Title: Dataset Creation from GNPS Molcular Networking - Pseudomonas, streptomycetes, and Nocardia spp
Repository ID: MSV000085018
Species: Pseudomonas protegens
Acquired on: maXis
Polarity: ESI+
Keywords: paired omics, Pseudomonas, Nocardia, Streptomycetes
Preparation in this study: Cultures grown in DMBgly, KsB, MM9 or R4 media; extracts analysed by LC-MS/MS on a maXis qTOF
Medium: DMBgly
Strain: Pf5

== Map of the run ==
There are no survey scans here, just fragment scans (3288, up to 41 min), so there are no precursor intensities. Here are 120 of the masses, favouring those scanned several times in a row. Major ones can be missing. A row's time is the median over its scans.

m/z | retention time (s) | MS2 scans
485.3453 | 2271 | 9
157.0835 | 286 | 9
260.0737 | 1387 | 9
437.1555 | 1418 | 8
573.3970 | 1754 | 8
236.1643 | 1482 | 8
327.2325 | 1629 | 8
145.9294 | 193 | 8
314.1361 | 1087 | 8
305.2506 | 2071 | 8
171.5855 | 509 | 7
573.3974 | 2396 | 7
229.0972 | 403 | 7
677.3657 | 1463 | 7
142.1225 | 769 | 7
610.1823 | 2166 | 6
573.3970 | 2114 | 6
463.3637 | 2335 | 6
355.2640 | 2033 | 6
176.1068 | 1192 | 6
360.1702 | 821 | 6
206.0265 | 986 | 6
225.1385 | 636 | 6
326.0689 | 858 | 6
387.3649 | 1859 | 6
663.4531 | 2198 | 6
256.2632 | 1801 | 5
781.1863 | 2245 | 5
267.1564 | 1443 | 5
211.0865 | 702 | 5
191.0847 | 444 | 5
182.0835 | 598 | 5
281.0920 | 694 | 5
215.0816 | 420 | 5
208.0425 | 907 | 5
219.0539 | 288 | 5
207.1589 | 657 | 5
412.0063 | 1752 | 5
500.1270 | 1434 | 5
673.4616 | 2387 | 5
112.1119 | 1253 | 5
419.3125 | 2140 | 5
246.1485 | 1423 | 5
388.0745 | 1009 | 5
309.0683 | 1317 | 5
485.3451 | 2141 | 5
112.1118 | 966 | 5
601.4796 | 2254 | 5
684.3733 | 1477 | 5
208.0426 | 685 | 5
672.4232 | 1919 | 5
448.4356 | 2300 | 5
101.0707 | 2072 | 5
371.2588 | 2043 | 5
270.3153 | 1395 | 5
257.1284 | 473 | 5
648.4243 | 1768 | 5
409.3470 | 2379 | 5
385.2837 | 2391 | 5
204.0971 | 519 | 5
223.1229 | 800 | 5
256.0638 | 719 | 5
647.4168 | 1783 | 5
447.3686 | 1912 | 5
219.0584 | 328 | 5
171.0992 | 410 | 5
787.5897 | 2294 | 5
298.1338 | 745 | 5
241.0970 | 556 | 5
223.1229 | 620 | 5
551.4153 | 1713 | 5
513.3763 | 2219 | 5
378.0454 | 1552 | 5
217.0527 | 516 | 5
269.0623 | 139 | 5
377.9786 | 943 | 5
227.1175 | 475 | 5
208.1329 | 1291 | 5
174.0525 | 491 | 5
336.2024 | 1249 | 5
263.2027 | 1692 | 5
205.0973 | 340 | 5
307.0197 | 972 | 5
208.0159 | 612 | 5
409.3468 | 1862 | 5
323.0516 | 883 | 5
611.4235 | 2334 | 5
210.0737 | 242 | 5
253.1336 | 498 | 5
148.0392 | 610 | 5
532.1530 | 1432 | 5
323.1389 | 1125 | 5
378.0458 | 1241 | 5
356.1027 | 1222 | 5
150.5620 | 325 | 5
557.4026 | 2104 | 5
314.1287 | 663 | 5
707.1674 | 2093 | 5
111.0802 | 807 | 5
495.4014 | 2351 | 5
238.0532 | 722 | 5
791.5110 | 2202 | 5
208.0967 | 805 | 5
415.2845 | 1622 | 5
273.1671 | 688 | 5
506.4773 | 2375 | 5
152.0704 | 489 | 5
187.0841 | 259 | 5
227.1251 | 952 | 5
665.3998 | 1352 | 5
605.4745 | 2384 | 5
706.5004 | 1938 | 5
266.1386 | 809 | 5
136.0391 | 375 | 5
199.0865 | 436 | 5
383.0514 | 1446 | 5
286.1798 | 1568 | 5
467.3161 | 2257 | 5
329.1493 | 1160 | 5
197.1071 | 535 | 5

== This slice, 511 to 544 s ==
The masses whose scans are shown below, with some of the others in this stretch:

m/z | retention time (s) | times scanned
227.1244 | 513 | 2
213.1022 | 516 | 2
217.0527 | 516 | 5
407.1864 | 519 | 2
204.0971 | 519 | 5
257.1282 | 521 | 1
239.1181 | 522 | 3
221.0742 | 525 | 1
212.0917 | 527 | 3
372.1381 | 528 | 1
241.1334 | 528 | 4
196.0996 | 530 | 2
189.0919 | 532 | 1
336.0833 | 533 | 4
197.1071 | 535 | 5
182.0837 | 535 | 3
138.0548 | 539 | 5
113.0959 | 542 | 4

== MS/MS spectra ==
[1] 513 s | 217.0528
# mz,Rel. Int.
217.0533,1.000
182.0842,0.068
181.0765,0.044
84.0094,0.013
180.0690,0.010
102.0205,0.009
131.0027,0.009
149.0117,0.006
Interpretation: Composition C12H10ClN2+; not identified further.
Ranked candidates:
2-chloro-5,10-dihydrophenazine, Clc1ccc2c(c1)Nc1ccccc1N2 as [M+H]+ (10%)
Nostocarboline, C[n+]1ccc2c(c1)[nH]c1ccc(Cl)cc12 as [M]+ (7%)
other (83%)

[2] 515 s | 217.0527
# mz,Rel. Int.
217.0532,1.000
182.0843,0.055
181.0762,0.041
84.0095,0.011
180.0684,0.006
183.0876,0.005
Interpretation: Composition C12H10ClN2+; not identified further.
Ranked candidates:
2-chloro-5,10-dihydrophenazine, Clc1ccc2c(c1)Nc1ccccc1N2 as [M+H]+ (11%)
Nostocarboline, C[n+]1ccc2c(c1)[nH]c1ccc(Cl)cc12 as [M]+ (7%)
other (82%)

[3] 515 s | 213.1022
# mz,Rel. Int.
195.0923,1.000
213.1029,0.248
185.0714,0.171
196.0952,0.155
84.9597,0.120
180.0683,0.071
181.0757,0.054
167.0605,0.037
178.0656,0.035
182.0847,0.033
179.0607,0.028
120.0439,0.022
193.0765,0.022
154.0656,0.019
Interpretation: Ion C13H13N2O+, likely [M+H]+ of C13H12N2O; structure open.
Ranked candidates for C13H12N2O [M+H]+:
Cordysinin C, CC(O)c1nccc2c1[nH]c1ccccc12 (7%)
2-(9H-beta-Carbolin-1-yl)ethanol, OCCc1nccc2c1[nH]c1ccccc12 (6%)
1-(1H-perimidin-2-yl)ethanol, CC(O)C1=Nc2cccc3cccc(c23)N1 (4%)
1-(9H-pyrido[3,4-b]indol-3-yl)ethanol, CC(O)c1cc2c(cn1)[nH]c1ccccc12 (3%)
other (80%)

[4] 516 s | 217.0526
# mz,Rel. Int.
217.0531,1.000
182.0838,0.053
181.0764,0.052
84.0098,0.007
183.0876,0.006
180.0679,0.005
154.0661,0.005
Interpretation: Composition C12H10ClN2+; not identified further.
Ranked candidates:
2-chloro-5,10-dihydrophenazine, Clc1ccc2c(c1)Nc1ccccc1N2 as [M+H]+ (11%)
Nostocarboline, C[n+]1ccc2c(c1)[nH]c1ccc(Cl)cc12 as [M]+ (7%)
other (82%)

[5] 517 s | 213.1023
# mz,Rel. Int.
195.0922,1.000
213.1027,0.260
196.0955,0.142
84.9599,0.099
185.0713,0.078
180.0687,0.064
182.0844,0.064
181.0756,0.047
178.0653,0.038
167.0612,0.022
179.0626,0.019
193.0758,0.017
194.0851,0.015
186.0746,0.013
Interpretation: Ion C13H13N2O+, likely [M+H]+ of C13H12N2O; structure open.
Ranked candidates for C13H12N2O [M+H]+:
Cordysinin C, CC(O)c1nccc2c1[nH]c1ccccc12 (7%)
2-(9H-beta-Carbolin-1-yl)ethanol, OCCc1nccc2c1[nH]c1ccccc12 (6%)
1-(1H-perimidin-2-yl)ethanol, CC(O)C1=Nc2cccc3cccc(c23)N1 (4%)
1-(9H-pyrido[3,4-b]indol-3-yl)ethanol, CC(O)c1cc2c(cn1)[nH]c1ccccc12 (3%)
other (80%)

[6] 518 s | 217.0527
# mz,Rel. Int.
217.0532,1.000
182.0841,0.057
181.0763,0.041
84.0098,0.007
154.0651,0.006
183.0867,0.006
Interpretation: Ion C12H10ClN2+, likely [M+H]+ of C12H9ClN2; structure open.
Ranked candidates for C12H9ClN2 [M+H]+:
6-chloro-1-methyl-9H-pyrido[3,4-b]indole, Cc1nccc2c1[nH]c1ccc(Cl)cc12 (16%)
ClCc1nccc2c1[nH]c1ccccc12 (in silico) (11%)
7-chloro-1-methyl-9H-pyrido[3,4-b]indole, Cc1nccc2c1[nH]c1cc(Cl)ccc12 (8%)
3-chloro-1-methyl-9H-pyrido[3,4-b]indole, Cc1nc(Cl)cc2c1[nH]c1ccccc12 (3%)
other (62%)

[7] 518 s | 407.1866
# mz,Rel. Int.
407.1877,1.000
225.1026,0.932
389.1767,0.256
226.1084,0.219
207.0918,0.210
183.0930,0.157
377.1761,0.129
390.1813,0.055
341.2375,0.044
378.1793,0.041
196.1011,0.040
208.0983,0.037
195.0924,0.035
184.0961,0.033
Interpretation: Ion C26H23N4O+, likely [M+H]+ of C26H22N4O; structure open.

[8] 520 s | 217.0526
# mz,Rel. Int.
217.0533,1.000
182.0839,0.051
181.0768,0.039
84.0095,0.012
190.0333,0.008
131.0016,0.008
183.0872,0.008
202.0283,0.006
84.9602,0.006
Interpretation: Mass differences fit HCl to 181.0768. Ion C12H10ClN2+, likely [M+H]+ of C12H9ClN2; structure open. This scan alone may not settle the call.
Ranked candidates for C12H9ClN2 [M+H]+:
6-chloro-1-methyl-9H-pyrido[3,4-b]indole, Cc1nccc2c1[nH]c1ccc(Cl)cc12 (14%)
ClCc1nccc2c1[nH]c1ccccc12 (in silico) (9%)
7-chloro-1-methyl-9H-pyrido[3,4-b]indole, Cc1nccc2c1[nH]c1cc(Cl)ccc12 (7%)
3-chloro-1-methyl-9H-pyrido[3,4-b]indole, Cc1nc(Cl)cc2c1[nH]c1ccccc12 (3%)
other (67%)

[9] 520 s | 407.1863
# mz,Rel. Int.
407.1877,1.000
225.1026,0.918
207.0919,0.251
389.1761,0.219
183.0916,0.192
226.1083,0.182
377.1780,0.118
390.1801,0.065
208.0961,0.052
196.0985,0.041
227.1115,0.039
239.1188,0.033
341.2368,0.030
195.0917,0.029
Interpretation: Ion C26H23N4O+, likely [M+H]+ of C26H22N4O; structure open. Class: Harmala alkaloids.

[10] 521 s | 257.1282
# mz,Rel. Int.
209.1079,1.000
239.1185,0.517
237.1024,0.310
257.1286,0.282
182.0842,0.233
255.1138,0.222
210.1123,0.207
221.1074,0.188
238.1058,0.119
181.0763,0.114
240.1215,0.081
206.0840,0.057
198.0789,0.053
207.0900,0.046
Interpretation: Composition C15H17N2O2+; not identified further.

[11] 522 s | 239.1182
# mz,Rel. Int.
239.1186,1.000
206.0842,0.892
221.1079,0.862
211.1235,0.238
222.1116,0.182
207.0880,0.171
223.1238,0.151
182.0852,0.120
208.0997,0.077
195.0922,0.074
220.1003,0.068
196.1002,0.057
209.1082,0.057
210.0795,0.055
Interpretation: Ion C15H15N2O+, likely [M+H]+ of C15H14N2O; structure open.

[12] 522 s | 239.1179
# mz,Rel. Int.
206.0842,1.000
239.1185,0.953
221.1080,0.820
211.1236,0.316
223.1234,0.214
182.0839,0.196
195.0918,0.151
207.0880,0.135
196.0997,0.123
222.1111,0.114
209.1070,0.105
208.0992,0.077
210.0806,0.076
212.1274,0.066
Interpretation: Composition C15H15N2O+; not identified further.

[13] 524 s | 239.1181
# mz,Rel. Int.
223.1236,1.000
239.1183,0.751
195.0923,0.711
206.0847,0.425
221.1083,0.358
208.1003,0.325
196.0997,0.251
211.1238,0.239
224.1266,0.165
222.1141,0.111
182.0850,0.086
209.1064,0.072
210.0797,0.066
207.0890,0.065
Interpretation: Mass differences fit H2O to 221.1083, CO to 211.1238. Ion C15H15N2O+, likely [M+H]+ of C15H14N2O; structure open.

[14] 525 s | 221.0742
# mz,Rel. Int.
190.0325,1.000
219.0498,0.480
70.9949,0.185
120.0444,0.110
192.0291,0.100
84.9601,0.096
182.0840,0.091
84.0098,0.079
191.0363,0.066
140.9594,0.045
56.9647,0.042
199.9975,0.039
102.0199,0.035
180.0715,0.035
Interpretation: Mass differences fit CH5N to 190.0325. Ion formula probably C11H13N2OS+.

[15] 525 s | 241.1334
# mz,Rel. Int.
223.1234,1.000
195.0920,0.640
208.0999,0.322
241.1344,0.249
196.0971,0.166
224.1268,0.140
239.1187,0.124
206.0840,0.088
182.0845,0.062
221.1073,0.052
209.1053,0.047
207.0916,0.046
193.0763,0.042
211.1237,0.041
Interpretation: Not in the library, but it fragments like Velnacrine (Nc1c2c(nc3ccccc13)CCCC2O) offset by +26.0157 = +C2H2. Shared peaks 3, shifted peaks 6. Likely C15H16N2O, observed as [M+H]+. Probably C2H2 more (two carbons and a double bond); the site is not known. The scaffold is a hypothesis.

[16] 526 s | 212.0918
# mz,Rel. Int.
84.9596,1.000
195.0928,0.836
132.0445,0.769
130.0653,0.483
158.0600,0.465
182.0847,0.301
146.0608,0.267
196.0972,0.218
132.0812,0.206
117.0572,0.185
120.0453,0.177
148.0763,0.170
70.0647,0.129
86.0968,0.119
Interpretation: Mass differences fit 3 H2O to 158.0600, CH2O2 + H2O to 148.0763. Ion C10H14NO4+, likely [M+H]+ of C10H13NO4; structure open.

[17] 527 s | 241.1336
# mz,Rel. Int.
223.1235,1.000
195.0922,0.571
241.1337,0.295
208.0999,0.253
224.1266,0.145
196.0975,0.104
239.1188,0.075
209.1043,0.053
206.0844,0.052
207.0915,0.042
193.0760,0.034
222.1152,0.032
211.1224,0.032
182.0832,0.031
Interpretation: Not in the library, but it fragments like Velnacrine (Nc1c2c(nc3ccccc13)CCCC2O) offset by +26.0157 = +C2H2. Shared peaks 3, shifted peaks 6. Formula C15H16N2O, [M+H]+. Probably C2H2 more (two carbons and a double bond); the site is not known. The link is tentative.

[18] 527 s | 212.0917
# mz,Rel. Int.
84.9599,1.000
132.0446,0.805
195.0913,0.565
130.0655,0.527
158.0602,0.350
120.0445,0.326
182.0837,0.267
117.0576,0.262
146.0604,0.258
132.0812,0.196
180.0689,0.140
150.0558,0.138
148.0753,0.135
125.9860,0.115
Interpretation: Mass differences fit 3 H2O to 158.0602, CH2O2 + H2O to 148.0753. Ion C10H14NO4+, likely [M+H]+ of C10H13NO4; structure open.

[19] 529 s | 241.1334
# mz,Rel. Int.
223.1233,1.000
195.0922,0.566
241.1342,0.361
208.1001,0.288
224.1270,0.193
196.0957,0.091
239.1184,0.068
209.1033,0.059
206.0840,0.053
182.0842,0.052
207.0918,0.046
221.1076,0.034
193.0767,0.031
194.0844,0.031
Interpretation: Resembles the [M+H]+ spectrum of Velnacrine (Nc1c2c(nc3ccccc13)CCCC2O, m/z 215.1179); the precursor differs by +C2H2. (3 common, 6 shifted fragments) Ion C15H17N2O+, neutral C15H16N2O. Most simply C2H2 more (two carbons and a double bond), position undetermined. Treat the relationship as a lead only.

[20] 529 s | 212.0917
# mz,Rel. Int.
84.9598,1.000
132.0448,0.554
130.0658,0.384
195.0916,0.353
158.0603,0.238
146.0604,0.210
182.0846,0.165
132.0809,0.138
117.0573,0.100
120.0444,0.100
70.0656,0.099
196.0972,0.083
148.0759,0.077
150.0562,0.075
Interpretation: Mass differences fit 3 H2O to 158.0603. Ion C10H14NO4+, likely [M+H]+ of C10H13NO4; structure open.

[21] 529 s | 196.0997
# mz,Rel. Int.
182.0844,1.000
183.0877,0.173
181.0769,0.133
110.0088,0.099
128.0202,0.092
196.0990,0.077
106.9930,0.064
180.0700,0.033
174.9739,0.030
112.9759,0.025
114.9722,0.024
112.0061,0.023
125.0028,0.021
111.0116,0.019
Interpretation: Candidate ion formulas, none certain: C7H18NO3S+, score 0.35. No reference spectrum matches.

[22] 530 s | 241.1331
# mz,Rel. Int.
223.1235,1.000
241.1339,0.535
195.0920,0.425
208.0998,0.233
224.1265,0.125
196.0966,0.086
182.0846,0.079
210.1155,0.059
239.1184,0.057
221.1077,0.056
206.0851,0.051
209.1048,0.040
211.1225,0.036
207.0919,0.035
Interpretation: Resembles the [M+H]+ spectrum of Velnacrine (Nc1c2c(nc3ccccc13)CCCC2O, m/z 215.1179); the precursor differs by +C2H2. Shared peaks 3, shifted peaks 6. So [M+H]+ of C15H16N2O. The scaffold is a hypothesis.

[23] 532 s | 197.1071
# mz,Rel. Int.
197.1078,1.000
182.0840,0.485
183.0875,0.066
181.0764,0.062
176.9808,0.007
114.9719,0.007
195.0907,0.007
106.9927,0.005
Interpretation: Ion C13H13N2+, likely [M+H]+ of C13H12N2; structure open.

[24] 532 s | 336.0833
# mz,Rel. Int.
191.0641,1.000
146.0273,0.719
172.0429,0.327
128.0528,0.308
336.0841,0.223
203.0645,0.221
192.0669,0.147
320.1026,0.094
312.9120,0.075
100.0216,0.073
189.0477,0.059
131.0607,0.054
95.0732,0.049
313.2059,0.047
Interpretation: Low-mass fragments fit 131.0607 C8H7N2+. Candidate ion formulas, none certain: C15H18N3O2S2+, score 0.52. The first would be C15H17N3O2S2 as [M+H]+. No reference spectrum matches.

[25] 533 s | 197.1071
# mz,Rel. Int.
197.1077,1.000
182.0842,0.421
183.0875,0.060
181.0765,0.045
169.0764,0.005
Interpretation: Ion C13H13N2+, likely [M+H]+ of C13H12N2; structure open.
Ranked candidates for C13H12N2 [M+H]+:
Ethylbeta-carboline, CCc1nccc2c1[nH]c1ccccc12 (13%)
other (87%)

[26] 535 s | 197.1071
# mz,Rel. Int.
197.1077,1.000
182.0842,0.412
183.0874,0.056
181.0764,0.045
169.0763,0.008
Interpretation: Ion C13H13N2+, likely [M+H]+ of C13H12N2; structure open.
Ranked candidates for C13H12N2 [M+H]+:
Ethylbeta-carboline, CCc1nccc2c1[nH]c1ccccc12 (13%)
other (87%)

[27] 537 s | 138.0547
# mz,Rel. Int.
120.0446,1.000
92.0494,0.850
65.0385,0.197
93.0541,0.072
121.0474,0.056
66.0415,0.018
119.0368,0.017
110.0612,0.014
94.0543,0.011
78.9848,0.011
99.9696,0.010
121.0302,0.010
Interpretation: Composition C7H8NO2+; not identified further.

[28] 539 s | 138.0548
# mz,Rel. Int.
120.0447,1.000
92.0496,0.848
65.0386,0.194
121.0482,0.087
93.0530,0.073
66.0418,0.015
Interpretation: Composition C7H8NO2+; not identified further.

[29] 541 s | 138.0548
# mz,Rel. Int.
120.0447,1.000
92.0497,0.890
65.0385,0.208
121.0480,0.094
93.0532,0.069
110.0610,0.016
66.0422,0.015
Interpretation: Composition C7H8NO2+; not identified further.

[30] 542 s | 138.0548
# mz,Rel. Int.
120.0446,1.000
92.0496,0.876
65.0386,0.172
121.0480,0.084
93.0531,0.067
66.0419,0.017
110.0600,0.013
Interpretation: Composition C7H8NO2+; not identified further.

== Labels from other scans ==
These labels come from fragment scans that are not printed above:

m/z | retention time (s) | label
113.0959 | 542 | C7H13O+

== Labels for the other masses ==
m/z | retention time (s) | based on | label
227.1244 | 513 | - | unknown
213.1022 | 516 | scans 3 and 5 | probably C13H12N2O [M+H]+
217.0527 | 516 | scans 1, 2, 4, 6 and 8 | probably C12H9ClN2 [M+H]+
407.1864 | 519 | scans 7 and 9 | probably C26H22N4O [M+H]+
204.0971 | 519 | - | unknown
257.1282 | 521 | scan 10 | C15H17N2O2+
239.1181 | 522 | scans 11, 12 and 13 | probably C15H14N2O [M+H]+
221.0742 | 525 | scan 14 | tentatively C11H13N2OS+
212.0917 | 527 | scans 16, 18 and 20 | probably C10H13NO4 [M+H]+
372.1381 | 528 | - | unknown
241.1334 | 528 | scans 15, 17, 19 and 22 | probably C15H16N2O [M+H]+
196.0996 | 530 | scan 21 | unknown
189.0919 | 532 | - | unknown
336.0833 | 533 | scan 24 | unknown
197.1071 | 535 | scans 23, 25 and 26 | probably C13H12N2 [M+H]+
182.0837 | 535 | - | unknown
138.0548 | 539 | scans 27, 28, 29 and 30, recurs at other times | C7H8NO2+ (perhaps background, or a peak's tail)